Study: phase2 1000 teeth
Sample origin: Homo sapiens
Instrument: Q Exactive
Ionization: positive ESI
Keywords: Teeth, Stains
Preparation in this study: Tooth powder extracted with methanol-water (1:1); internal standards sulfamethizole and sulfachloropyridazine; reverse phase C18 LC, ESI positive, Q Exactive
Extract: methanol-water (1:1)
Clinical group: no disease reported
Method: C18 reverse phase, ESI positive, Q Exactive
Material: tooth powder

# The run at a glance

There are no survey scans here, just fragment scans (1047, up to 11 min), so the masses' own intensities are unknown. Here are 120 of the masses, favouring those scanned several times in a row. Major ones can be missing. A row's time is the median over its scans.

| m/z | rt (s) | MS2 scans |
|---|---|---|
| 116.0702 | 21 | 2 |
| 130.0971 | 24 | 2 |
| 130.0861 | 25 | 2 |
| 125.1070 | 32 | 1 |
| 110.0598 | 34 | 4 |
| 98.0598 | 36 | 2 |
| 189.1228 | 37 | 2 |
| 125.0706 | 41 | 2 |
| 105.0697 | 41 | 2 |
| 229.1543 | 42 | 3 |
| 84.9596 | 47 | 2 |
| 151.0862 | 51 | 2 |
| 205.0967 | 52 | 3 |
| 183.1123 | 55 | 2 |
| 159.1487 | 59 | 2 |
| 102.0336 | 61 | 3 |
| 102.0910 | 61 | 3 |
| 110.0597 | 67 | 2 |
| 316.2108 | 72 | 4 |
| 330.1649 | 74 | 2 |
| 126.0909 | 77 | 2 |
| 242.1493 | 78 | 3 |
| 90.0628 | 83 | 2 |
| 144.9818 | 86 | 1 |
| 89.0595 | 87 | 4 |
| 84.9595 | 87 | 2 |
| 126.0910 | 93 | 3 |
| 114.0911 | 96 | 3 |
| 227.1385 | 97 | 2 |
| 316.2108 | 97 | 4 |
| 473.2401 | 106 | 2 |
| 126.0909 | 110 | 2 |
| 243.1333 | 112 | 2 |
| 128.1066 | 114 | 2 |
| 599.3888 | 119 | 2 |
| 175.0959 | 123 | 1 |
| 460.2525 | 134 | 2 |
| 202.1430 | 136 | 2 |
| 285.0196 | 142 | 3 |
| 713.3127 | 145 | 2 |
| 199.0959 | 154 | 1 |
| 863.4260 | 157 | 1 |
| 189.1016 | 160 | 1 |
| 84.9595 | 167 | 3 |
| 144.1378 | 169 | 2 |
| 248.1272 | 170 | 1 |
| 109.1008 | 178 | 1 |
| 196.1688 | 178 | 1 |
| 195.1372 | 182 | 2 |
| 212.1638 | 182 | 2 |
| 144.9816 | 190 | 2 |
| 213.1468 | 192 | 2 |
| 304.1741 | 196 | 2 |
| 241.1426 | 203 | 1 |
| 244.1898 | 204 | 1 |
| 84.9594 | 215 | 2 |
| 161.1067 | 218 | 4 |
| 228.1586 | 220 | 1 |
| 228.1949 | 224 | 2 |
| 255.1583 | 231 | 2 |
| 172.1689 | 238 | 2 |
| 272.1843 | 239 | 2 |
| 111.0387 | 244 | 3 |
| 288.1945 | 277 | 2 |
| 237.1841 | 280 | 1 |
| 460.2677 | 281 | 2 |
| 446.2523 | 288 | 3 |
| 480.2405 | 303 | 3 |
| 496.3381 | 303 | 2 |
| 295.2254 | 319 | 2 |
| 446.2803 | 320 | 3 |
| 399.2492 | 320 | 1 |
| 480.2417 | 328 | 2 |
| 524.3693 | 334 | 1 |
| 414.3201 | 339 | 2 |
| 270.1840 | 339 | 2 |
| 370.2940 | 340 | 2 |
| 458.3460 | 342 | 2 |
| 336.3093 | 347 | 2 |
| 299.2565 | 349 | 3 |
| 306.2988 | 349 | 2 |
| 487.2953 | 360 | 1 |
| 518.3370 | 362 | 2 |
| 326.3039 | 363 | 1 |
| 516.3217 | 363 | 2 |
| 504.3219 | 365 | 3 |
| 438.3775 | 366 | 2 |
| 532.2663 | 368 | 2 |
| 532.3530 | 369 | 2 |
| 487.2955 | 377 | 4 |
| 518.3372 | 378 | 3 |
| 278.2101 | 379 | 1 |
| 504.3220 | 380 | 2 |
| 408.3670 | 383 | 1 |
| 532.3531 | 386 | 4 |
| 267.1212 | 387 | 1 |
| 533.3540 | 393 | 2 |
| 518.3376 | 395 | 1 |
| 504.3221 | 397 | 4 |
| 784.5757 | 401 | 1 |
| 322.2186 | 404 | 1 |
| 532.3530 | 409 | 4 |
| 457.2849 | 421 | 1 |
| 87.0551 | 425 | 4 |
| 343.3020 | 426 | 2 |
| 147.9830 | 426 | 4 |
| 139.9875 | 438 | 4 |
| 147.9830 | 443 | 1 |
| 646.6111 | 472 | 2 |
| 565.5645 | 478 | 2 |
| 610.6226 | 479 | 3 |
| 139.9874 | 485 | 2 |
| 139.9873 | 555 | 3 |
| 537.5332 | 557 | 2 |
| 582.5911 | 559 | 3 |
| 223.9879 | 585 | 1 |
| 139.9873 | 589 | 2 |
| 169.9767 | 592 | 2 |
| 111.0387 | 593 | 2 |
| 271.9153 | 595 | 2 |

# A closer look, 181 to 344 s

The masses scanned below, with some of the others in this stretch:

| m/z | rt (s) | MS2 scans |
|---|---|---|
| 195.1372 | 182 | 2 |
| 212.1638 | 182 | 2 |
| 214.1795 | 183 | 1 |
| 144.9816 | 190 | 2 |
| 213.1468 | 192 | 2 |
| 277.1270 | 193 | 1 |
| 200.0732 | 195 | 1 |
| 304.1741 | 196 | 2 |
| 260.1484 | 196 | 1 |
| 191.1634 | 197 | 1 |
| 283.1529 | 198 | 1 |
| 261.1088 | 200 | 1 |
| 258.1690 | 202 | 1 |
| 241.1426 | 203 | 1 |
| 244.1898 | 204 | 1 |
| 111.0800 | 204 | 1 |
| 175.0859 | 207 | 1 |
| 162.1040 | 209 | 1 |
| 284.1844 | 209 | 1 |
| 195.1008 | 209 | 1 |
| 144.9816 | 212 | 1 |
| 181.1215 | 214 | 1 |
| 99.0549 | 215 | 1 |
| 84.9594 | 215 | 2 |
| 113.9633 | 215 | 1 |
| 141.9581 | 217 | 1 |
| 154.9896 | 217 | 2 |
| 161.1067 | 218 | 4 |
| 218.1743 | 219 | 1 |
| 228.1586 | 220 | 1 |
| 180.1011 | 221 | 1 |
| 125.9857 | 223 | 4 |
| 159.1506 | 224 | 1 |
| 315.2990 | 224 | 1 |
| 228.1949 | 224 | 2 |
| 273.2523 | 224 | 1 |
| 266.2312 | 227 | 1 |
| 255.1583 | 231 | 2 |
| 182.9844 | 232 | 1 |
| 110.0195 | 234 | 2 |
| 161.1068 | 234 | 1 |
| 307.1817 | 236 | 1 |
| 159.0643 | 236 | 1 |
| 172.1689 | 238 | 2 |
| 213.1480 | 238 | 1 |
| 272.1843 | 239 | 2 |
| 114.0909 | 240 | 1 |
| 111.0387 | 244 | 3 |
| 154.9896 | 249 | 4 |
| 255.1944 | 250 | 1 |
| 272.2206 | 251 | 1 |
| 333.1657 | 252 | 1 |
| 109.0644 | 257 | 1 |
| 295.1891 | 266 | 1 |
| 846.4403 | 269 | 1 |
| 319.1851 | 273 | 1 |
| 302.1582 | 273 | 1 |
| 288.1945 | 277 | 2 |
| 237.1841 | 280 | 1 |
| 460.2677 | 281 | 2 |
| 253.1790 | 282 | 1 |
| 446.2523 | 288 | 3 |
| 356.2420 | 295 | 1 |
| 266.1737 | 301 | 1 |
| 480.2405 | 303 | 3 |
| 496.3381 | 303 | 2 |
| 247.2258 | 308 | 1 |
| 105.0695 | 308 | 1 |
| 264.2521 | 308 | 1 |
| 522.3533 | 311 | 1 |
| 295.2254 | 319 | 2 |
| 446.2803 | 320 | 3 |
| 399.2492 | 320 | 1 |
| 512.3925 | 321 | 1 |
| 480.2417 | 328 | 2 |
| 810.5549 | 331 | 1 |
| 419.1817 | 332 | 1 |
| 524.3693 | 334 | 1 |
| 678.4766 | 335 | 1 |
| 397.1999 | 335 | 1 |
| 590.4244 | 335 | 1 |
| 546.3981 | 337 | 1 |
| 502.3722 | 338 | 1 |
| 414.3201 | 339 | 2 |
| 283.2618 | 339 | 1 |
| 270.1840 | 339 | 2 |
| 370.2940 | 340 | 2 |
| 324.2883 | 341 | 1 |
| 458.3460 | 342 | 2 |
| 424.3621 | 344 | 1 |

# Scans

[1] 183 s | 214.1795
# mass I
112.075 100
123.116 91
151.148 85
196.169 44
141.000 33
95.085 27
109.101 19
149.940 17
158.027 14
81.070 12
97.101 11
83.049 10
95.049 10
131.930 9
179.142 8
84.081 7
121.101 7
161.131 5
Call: The ion is C12H24NO2+.
Peaks:
- 81.070 C6H9+ loss of C6H15NO2
- 83.049 C5H7O+ loss of C7H17NO
- 84.081 C5H10N+ loss of C7H14O2
- 95.049 C6H7O+
- 95.085 C7H11+ loss of C5H13NO2
- 97.101 C7H13+ loss of C5H11NO2
- 109.101 C8H13+ loss of C4H11NO2
- 112.075 C6H10NO+ loss of C6H14O
- 121.101 C9H13+
- 123.116 C9H15+ loss of C3H9NO2
- 151.148 C11H19+ loss of CH5NO2
- 161.131 C12H17+ loss of 2 H2O + NH3
- 179.142 C12H19O+ loss of H2O + NH3
- 196.169 C12H22NO+ loss of H2O

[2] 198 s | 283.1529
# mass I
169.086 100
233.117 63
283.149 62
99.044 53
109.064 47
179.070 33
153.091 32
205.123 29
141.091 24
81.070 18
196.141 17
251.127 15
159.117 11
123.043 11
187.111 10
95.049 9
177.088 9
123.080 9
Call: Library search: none. Tentative formulas, best first: C15H23O5+ 0.85. If C15H23O5+: assigned ions: 251.127 C14H19O4+, 233.117 C14H17O3+, 205.123 C13H17O2+, 187.111 C13H15O+, 179.070 C10H11O3+, 169.086 C9H13O3+, 159.117 C12H15+, 153.091 C9H13O2+, 141.091 C8H13O2+, 123.080 C8H11O+, 123.043 C7H7O2+, 109.064 C7H9O+, 99.044 C5H7O2+, 95.049 C6H7O+, 81.070 C6H9+. Mass differences fit CH4O to 251.127.

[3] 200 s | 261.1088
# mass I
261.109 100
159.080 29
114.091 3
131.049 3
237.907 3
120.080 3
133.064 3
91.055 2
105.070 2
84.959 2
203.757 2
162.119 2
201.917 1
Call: Tentative composition C13H18NaO4+.
Peaks:
- 91.055 C7H7+ loss of C6H11NaO4
- 105.070 C8H9+ loss of C5H9NaO4
- 131.049 C9H7O+
- 133.064 C9H9O+ loss of C4H9NaO3
- 159.080 C11H11O+
- 261.109 precursor

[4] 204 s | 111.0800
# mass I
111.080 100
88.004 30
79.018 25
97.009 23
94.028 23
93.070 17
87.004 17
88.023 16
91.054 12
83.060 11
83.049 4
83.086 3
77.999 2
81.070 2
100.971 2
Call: C7H11O+; most likely C7H10O as [M+H]+. No structure assigned.

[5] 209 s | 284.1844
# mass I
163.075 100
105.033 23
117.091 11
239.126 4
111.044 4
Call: Tentative composition C15H26NO4+. Some main peaks are unassigned, so the spectrum may be mixed.

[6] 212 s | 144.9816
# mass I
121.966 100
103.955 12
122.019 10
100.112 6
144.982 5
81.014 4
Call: Reads as inorganic or metal-containing ion.

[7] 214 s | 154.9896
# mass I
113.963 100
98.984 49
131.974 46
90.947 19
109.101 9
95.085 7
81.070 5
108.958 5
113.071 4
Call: Reads as inorganic or metal-containing ion.

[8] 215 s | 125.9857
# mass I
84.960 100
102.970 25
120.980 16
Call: Reads as calcium adduct ion (CaC3H4NO2+).

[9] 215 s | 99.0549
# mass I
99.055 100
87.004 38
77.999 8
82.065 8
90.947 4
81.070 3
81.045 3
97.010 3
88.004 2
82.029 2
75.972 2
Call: C4H7N2O+; most likely C4H6N2O as [M+H]+. No structure assigned.

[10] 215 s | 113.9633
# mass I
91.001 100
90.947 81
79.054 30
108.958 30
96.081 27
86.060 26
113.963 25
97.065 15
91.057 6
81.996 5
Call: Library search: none. No formula scored well.

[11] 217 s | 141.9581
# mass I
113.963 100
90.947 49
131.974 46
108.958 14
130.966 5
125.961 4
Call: Reads as iron adduct ion (FeC3H4NO2+).

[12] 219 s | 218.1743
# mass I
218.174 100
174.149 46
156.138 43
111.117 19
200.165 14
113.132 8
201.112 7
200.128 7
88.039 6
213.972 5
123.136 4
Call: C11H24NO3+; most likely C11H23NO3 as [M+H]+. No structure assigned.
Peaks:
- 88.039 C3H6NO2+ loss of C8H18O
- 111.117 C8H15+ loss of C3H9NO3
- 113.132 C8H17+ loss of C3H7NO3
- 156.138 C9H18NO+ loss of C2H6O2
- 174.149 C9H20NO2+ loss of C2H4O
- 200.165 C11H22NO2+ loss of H2O
- 218.174 precursor

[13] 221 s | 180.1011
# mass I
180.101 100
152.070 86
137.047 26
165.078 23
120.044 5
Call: Tentatively ethyl 4-(methylamino)benzoate, CCOC(=O)c1ccc(NC)cc1 (C10H13NO2, [M+H]+).
Peaks:
- 120.044 C7H6NO+ loss of C3H8O
- 137.047 C7H7NO2+•
- 152.070 C8H10NO2+ loss of C2H4
- 165.078 C9H11NO2+•
- 180.101 precursor
Ranked candidates for C10H13NO2 [M+H]+:
- ethyl 4-(methylamino)benzoate, CCOC(=O)c1ccc(NC)cc1 (0.54)
- something else (0.46)

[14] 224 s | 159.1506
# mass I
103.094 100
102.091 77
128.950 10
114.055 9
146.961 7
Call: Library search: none. No formula scored well. By mass alone: 102.091 C5H12NO+.

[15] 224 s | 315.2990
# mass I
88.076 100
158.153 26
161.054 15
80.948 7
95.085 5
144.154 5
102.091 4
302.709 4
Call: Tentative composition C18H39N2O2+.
Peaks:
- 88.076 C4H10NO+
- 95.085 C7H11+
- 102.091 C5H12NO+
- 158.153 C9H20NO+ loss of C9H19NO

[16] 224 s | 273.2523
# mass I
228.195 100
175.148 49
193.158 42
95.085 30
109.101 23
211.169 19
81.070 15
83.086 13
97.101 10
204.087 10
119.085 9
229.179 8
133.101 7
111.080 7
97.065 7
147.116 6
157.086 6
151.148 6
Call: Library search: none. No formula scored well. Mass differences fit C2H7N to 228.195. By mass alone: 97.101 C7H13+, 83.086 C6H11+.

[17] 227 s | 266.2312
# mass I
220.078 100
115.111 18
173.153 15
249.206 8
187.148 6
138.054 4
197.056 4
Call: C13H32NO4+; most likely C13H28O4 as [M+NH4]+. No structure assigned. Some main peaks are unassigned, so the spectrum may be mixed.

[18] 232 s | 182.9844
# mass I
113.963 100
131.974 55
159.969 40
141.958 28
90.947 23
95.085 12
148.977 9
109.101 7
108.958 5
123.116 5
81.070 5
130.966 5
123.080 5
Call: Reads as inorganic or metal-containing ion.

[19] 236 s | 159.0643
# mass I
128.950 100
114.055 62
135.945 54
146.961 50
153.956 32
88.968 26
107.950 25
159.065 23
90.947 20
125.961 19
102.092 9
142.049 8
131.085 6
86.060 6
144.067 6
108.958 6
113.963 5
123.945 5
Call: Reads as inorganic or metal-containing ion.

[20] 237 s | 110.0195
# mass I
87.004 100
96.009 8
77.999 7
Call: Reads as inorganic or metal-containing ion. A better scan would help confirm this.

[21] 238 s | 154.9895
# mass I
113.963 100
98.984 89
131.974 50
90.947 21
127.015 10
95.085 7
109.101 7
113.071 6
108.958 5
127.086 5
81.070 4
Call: Reads as inorganic or metal-containing ion.

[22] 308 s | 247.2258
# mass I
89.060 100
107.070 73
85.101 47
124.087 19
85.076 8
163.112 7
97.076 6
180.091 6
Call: [M+H]+ of C14H30O3; a weak lead is 2-(2-decoxyethoxy)ethanol, CCCCCCCCCCOCCOCCO or something close to it.
Peaks:
- 85.101 C6H13+ loss of C8H18O3
- 107.070 C4H11O3+ loss of C10H20

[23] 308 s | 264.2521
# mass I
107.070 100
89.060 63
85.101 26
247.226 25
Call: Comes out with scan 22, and together they fit one molecule, C14H30O3, as [M+H]+ there and [M+NH4]+ here. The ion is then C14H34NO3+.
Peaks:
- 85.101 C6H13+
- 107.070 C4H11O3+ loss of C10H23N
- 247.226 C14H31O3+ loss of NH3
Ranked candidates for C14H30O3 [M+NH4]+:
- 2-(2-decoxyethoxy)ethanol, CCCCCCCCCCOCCOCCO (0.30)
- 2-[2-(8-methylnonoxy)ethoxy]ethanol, CC(C)CCCCCCCOCCOCCO (0.07)
- something else (0.63)

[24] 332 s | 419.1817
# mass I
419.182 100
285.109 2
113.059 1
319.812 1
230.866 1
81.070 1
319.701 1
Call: The ion is C24H28NaO5+. Another ion of the same compound would help confirm this.
Peaks:
- 81.070 C6H9+
- 113.059 C6H9O2+
- 285.109 C15H18NaO4+ loss of C9H10O
- 419.182 precursor

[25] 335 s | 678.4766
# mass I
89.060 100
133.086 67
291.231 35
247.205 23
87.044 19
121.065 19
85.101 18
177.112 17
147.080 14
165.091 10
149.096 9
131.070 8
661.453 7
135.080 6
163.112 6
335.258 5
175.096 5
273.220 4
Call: [M+NH4]+ of C35H64O11; a weak lead is CCCCCCCCCc1ccc(OCCOCCOCCOCCOCCOCCOCCOCCOCCOCCO)cc1 or something close to it. Class: Phenol ethers.
Peaks:
- 85.101 C6H13+
- 87.044 C4H7O2+
- 89.060 C4H9O2+
- 121.065 C8H9O+
- 131.070 C6H11O3+
- 133.086 C6H13O3+
- 135.080 C9H11O+
- 147.080 C10H11O+
- 149.096 C10H13O+
- 163.112 C11H15O+
- 165.091 C10H13O2+
- 175.096 C8H15O4+
- 177.112 C8H17O4+
- 247.205 C17H27O+
- 273.220 C19H29O+
- 291.231 C19H31O2+
- 335.258 C21H35O3+
- 661.453 C35H65O11+ loss of NH3
Ranked candidates for C35H64O11 [M+NH4]+:
- CCCCCCCCCc1ccc(OCCOCCOCCOCCOCCOCCOCCOCCOCCOCCO)cc1 (0.18)
- CCCCCCC(C)(C)c1ccc(OCCOCCOCCOCCOCCOCCOCCOCCOCCOCCO)cc1 (0.14)
- CC(C)CC(C)CC(C)c1ccc(OCCOCCOCCOCCOCCOCCOCCOCCOCCOCCO)cc1 (0.06)
- something else (0.62)

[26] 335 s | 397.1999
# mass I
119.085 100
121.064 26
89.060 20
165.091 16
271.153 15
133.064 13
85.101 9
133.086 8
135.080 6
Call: The ion is C24H29O5+. A better scan would help confirm this.
Peaks:
- 85.101 C6H13+
- 119.085 C9H11+
- 121.064 C8H9O+
- 133.064 C9H9O+
- 135.080 C9H11O+
- 165.091 C10H13O2+
- 271.153 C14H23O5+ loss of C10H6
Ranked candidates for C24H30O6 [M+H-H2O]+:
- Dimethyldibenzylidene sorbitol, Cc1ccc(C2OC3COC(c4ccc(C)c(C)c4)OC3C(C(O)CO)O2)cc1C (0.17)
- Cc1ccc(C)c(C2OC3COC(c4cc(C)ccc4C)OC3C(C(O)CO)O2)c1 (0.06)
- something else (0.77)

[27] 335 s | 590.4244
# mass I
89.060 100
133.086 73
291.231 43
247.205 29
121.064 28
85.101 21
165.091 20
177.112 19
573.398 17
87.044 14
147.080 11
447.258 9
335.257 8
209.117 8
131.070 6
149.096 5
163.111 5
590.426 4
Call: [M+NH4]+ of C31H56O9; a weak lead is CCCCCCCCCc1ccc(OCCOCCOCCOCCOCCOCCOCCOCCO)cc1 or something close to it. Class: Phenol ethers.
Peaks:
- 85.101 C6H13+
- 87.044 C4H7O2+
- 121.064 C8H9O+
- 131.070 C6H11O3+
- 147.080 C10H11O+
- 149.096 C10H13O+
- 163.111 C11H15O+
- 165.091 C10H13O2+
- 209.117 C12H17O3+
- 247.205 C17H27O+
- 291.231 C19H31O2+
- 447.258 C22H39O9+ loss of C9H21N
- 573.398 C31H57O9+ loss of NH3
- 590.426 precursor
Ranked candidates for C31H56O9 [M+NH4]+:
- CCCCCCCCCc1ccc(OCCOCCOCCOCCOCCOCCOCCOCCO)cc1 (0.30)
- CCCCCCC(C)(C)c1ccc(OCCOCCOCCOCCOCCOCCOCCOCCO)cc1 (0.20)
- something else (0.50)

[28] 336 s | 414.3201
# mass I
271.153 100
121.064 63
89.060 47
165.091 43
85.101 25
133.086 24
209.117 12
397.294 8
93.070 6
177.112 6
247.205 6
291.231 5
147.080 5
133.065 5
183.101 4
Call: C23H44NO5+; most likely C23H40O5 as [M+NH4]+. No structure assigned.
Peaks:
- 85.101 C6H13+
- 93.070 C7H9+
- 121.064 C8H9O+
- 133.065 C9H9O+
- 147.080 C10H11O+
- 165.091 C10H13O2+
- 183.101 C10H15O3+
- 209.117 C12H17O3+
- 271.153 C14H23O5+ loss of C9H21N
- 397.294 C23H41O5+ loss of NH3

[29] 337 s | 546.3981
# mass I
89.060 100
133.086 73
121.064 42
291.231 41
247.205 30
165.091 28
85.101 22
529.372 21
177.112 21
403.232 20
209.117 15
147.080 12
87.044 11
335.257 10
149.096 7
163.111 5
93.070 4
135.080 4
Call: [M+NH4]+ of C29H52O8; a weak lead is CCCCCCCCCc1ccc(OCCOCCOCCOCCOCCOCCOCCO)cc1 or something close to it.
Peaks:
- 85.101 C6H13+
- 87.044 C4H7O2+
- 93.070 C7H9+
- 121.064 C8H9O+
- 135.080 C9H11O+
- 147.080 C10H11O+
- 149.096 C10H13O+
- 163.111 C11H15O+
- 165.091 C10H13O2+
- 209.117 C12H17O3+
- 247.205 C17H27O+
- 291.231 C19H31O2+
- 403.232 C20H35O8+ loss of C9H21N
- 529.372 C29H53O8+ loss of NH3
Ranked candidates for C29H52O8 [M+NH4]+:
- CCCCCCCCCc1ccc(OCCOCCOCCOCCOCCOCCOCCO)cc1 (0.22)
- CCCCCCC(C)(C)c1ccc(OCCOCCOCCOCCOCCOCCOCCO)cc1 (0.18)
- something else (0.60)

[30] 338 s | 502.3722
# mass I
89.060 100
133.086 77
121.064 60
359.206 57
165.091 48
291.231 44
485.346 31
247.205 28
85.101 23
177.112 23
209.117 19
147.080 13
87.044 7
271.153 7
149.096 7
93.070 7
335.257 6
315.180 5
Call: C27H52NO7+; most likely C27H48O7 as [M+NH4]+. No structure assigned. Class: Benzene and substituted derivatives.
Peaks:
- 85.101 C6H13+
- 87.044 C4H7O2+
- 93.070 C7H9+
- 121.064 C8H9O+
- 147.080 C10H11O+
- 149.096 C10H13O+
- 165.091 C10H13O2+
- 209.117 C12H17O3+
- 247.205 C17H27O+
- 271.153 C14H23O5+
- 315.180 C16H27O6+ loss of C11H25NO
- 359.206 C18H31O7+ loss of C9H21N
- 485.346 C27H49O7+ loss of NH3
Ranked candidates for C27H48O7 [M+NH4]+:
- CCCCCCC(C)(C)c1ccc(OCCOCCOCCOCCOCCOCCO)cc1 (0.21)
- CCCCCCCCCc1ccc(OCCOCCOCCOCCOCCOCCO)cc1 (0.14)
- something else (0.65)

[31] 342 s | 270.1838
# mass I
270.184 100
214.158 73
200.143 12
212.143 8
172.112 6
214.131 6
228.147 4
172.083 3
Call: Tentative composition C18H24NO+.
Peaks:
- 172.112 C12H14N+ loss of C6H10O
- 200.143 C14H18N+ loss of C4H6O
- 212.143 C15H18N+ loss of C3H6O
- 214.158 C15H20N+ loss of C3H4O
- 270.184 precursor

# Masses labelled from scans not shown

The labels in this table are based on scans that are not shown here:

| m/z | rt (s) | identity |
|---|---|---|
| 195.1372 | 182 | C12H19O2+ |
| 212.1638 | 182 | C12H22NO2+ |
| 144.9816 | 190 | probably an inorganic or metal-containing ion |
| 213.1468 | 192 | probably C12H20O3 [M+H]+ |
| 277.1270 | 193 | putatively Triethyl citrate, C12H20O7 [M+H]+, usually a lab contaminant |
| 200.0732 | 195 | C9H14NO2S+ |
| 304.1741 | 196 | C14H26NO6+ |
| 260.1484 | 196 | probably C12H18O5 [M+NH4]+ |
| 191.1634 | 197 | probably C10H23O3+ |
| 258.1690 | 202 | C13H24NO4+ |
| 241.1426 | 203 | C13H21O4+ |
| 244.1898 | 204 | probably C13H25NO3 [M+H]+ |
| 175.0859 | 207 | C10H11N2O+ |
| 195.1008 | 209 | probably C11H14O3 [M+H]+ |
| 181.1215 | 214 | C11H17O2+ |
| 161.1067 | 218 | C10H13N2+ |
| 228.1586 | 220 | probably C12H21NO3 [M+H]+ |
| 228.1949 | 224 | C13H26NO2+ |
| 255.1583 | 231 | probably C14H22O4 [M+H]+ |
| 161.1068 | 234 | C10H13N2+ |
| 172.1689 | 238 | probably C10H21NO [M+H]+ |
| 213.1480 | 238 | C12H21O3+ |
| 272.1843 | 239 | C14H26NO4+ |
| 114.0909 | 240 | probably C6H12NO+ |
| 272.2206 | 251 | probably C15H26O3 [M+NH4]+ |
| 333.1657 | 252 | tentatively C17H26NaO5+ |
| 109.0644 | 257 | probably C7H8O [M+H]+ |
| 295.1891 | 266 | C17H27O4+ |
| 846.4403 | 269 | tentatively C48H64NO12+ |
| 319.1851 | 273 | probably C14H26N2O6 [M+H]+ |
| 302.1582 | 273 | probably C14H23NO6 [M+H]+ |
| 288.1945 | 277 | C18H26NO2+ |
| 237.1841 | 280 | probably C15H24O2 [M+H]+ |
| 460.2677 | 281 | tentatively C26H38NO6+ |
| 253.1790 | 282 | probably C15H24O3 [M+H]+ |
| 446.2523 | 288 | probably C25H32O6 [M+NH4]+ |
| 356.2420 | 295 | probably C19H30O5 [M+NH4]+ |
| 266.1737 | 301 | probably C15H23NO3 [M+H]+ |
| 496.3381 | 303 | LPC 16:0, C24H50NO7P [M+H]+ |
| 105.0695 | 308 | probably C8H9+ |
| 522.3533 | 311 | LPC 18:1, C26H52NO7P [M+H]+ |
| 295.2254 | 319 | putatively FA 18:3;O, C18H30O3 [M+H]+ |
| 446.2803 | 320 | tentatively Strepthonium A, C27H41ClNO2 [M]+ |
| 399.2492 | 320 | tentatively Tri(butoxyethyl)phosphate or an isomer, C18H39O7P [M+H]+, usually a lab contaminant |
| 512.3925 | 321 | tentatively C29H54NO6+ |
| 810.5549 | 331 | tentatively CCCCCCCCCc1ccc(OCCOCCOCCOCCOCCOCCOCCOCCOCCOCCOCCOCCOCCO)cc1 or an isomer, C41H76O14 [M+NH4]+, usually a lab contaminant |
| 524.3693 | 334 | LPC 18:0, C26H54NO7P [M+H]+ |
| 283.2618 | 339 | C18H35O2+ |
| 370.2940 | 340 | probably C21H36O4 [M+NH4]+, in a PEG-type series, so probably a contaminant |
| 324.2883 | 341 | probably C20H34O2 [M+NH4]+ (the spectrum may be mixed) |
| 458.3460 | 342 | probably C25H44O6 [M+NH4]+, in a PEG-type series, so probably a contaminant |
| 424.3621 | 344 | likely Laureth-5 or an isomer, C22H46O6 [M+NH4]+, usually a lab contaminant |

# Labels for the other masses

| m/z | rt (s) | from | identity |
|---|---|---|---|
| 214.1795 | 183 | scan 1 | C12H24NO2+ |
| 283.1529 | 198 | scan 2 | unknown |
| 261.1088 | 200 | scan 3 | tentatively C13H18NaO4+ |
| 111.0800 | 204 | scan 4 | probably C7H10O [M+H]+ |
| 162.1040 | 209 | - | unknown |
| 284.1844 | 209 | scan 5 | tentatively C15H26NO4+ (the spectrum may be mixed) |
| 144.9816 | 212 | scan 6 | probably an inorganic or metal-containing ion |
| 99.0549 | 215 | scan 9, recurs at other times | probably C4H6N2O [M+H]+ (perhaps background, or a peak's tail) |
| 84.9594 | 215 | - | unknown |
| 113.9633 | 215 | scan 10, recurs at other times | unknown (perhaps background, or a peak's tail) |
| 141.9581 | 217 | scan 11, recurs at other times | probably an iron adduct ion (perhaps background, or a peak's tail) |
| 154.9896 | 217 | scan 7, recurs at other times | probably an inorganic or metal-containing ion (perhaps background, or a peak's tail) |
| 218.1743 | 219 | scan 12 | probably C11H23NO3 [M+H]+ |
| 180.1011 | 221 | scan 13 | tentatively ethyl 4-(methylamino)benzoate, C10H13NO2 [M+H]+ |
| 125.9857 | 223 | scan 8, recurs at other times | probably a calcium adduct ion (perhaps background, or a peak's tail) |
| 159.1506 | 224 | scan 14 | unknown |
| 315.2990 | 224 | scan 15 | tentatively C18H39N2O2+ |
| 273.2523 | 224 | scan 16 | unknown |
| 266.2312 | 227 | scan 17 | probably C13H28O4 [M+NH4]+ (the spectrum may be mixed) |
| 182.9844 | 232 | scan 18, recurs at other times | probably an inorganic or metal-containing ion (perhaps background, or a peak's tail) |
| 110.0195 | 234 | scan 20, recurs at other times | probably an inorganic or metal-containing ion (perhaps background, or a peak's tail) |
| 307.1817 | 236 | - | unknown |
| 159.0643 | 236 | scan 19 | probably an inorganic or metal-containing ion |
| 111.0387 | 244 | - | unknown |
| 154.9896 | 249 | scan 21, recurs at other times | probably an inorganic or metal-containing ion (perhaps background, or a peak's tail) |
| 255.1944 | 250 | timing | probably [M+H]+ of the molecule that gives 272.2206 (C15H26O3) |
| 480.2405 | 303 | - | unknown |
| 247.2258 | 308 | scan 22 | tentatively 2-(2-decoxyethoxy)ethanol or an isomer, C14H30O3 [M+H]+, usually a lab contaminant |
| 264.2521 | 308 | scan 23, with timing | probably [M+NH4]+ of the molecule that gives 247.2258 (tentatively 2-(2-decoxyethoxy)ethanol or an isomer), usually a lab contaminant |
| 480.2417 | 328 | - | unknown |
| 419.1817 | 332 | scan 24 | probably C24H28NaO5+ |
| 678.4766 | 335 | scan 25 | tentatively CCCCCCCCCc1ccc(OCCOCCOCCOCCOCCOCCOCCOCCOCCOCCO)cc1 or an isomer, C35H64O11 [M+NH4]+, usually a lab contaminant |
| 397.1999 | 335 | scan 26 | probably C24H29O5+ |
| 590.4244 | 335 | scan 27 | tentatively CCCCCCCCCc1ccc(OCCOCCOCCOCCOCCOCCOCCOCCO)cc1 or an isomer, C31H56O9 [M+NH4]+, usually a lab contaminant |
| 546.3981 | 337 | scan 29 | tentatively CCCCCCCCCc1ccc(OCCOCCOCCOCCOCCOCCOCCO)cc1 or an isomer, C29H52O8 [M+NH4]+, usually a lab contaminant |
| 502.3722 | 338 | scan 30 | probably C27H48O7 [M+NH4]+, in a PEG-type series, so probably a contaminant |
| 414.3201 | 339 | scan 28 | probably C23H40O5 [M+NH4]+, in a PEG-type series, so probably a contaminant |
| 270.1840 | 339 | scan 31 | tentatively C18H24NO+ |

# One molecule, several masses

- At 251 s, 2 masses probably come from one molecule, C15H26O3: 272.2206 [M+NH4]+ and 255.1944 [M+H]+.
- At 308 s, 2 masses probably come from one molecule, tentatively 2-(2-decoxyethoxy)ethanol or an isomer (C14H30O3), usually a lab contaminant: 247.2258 [M+H]+ and 264.2521 [M+NH4]+.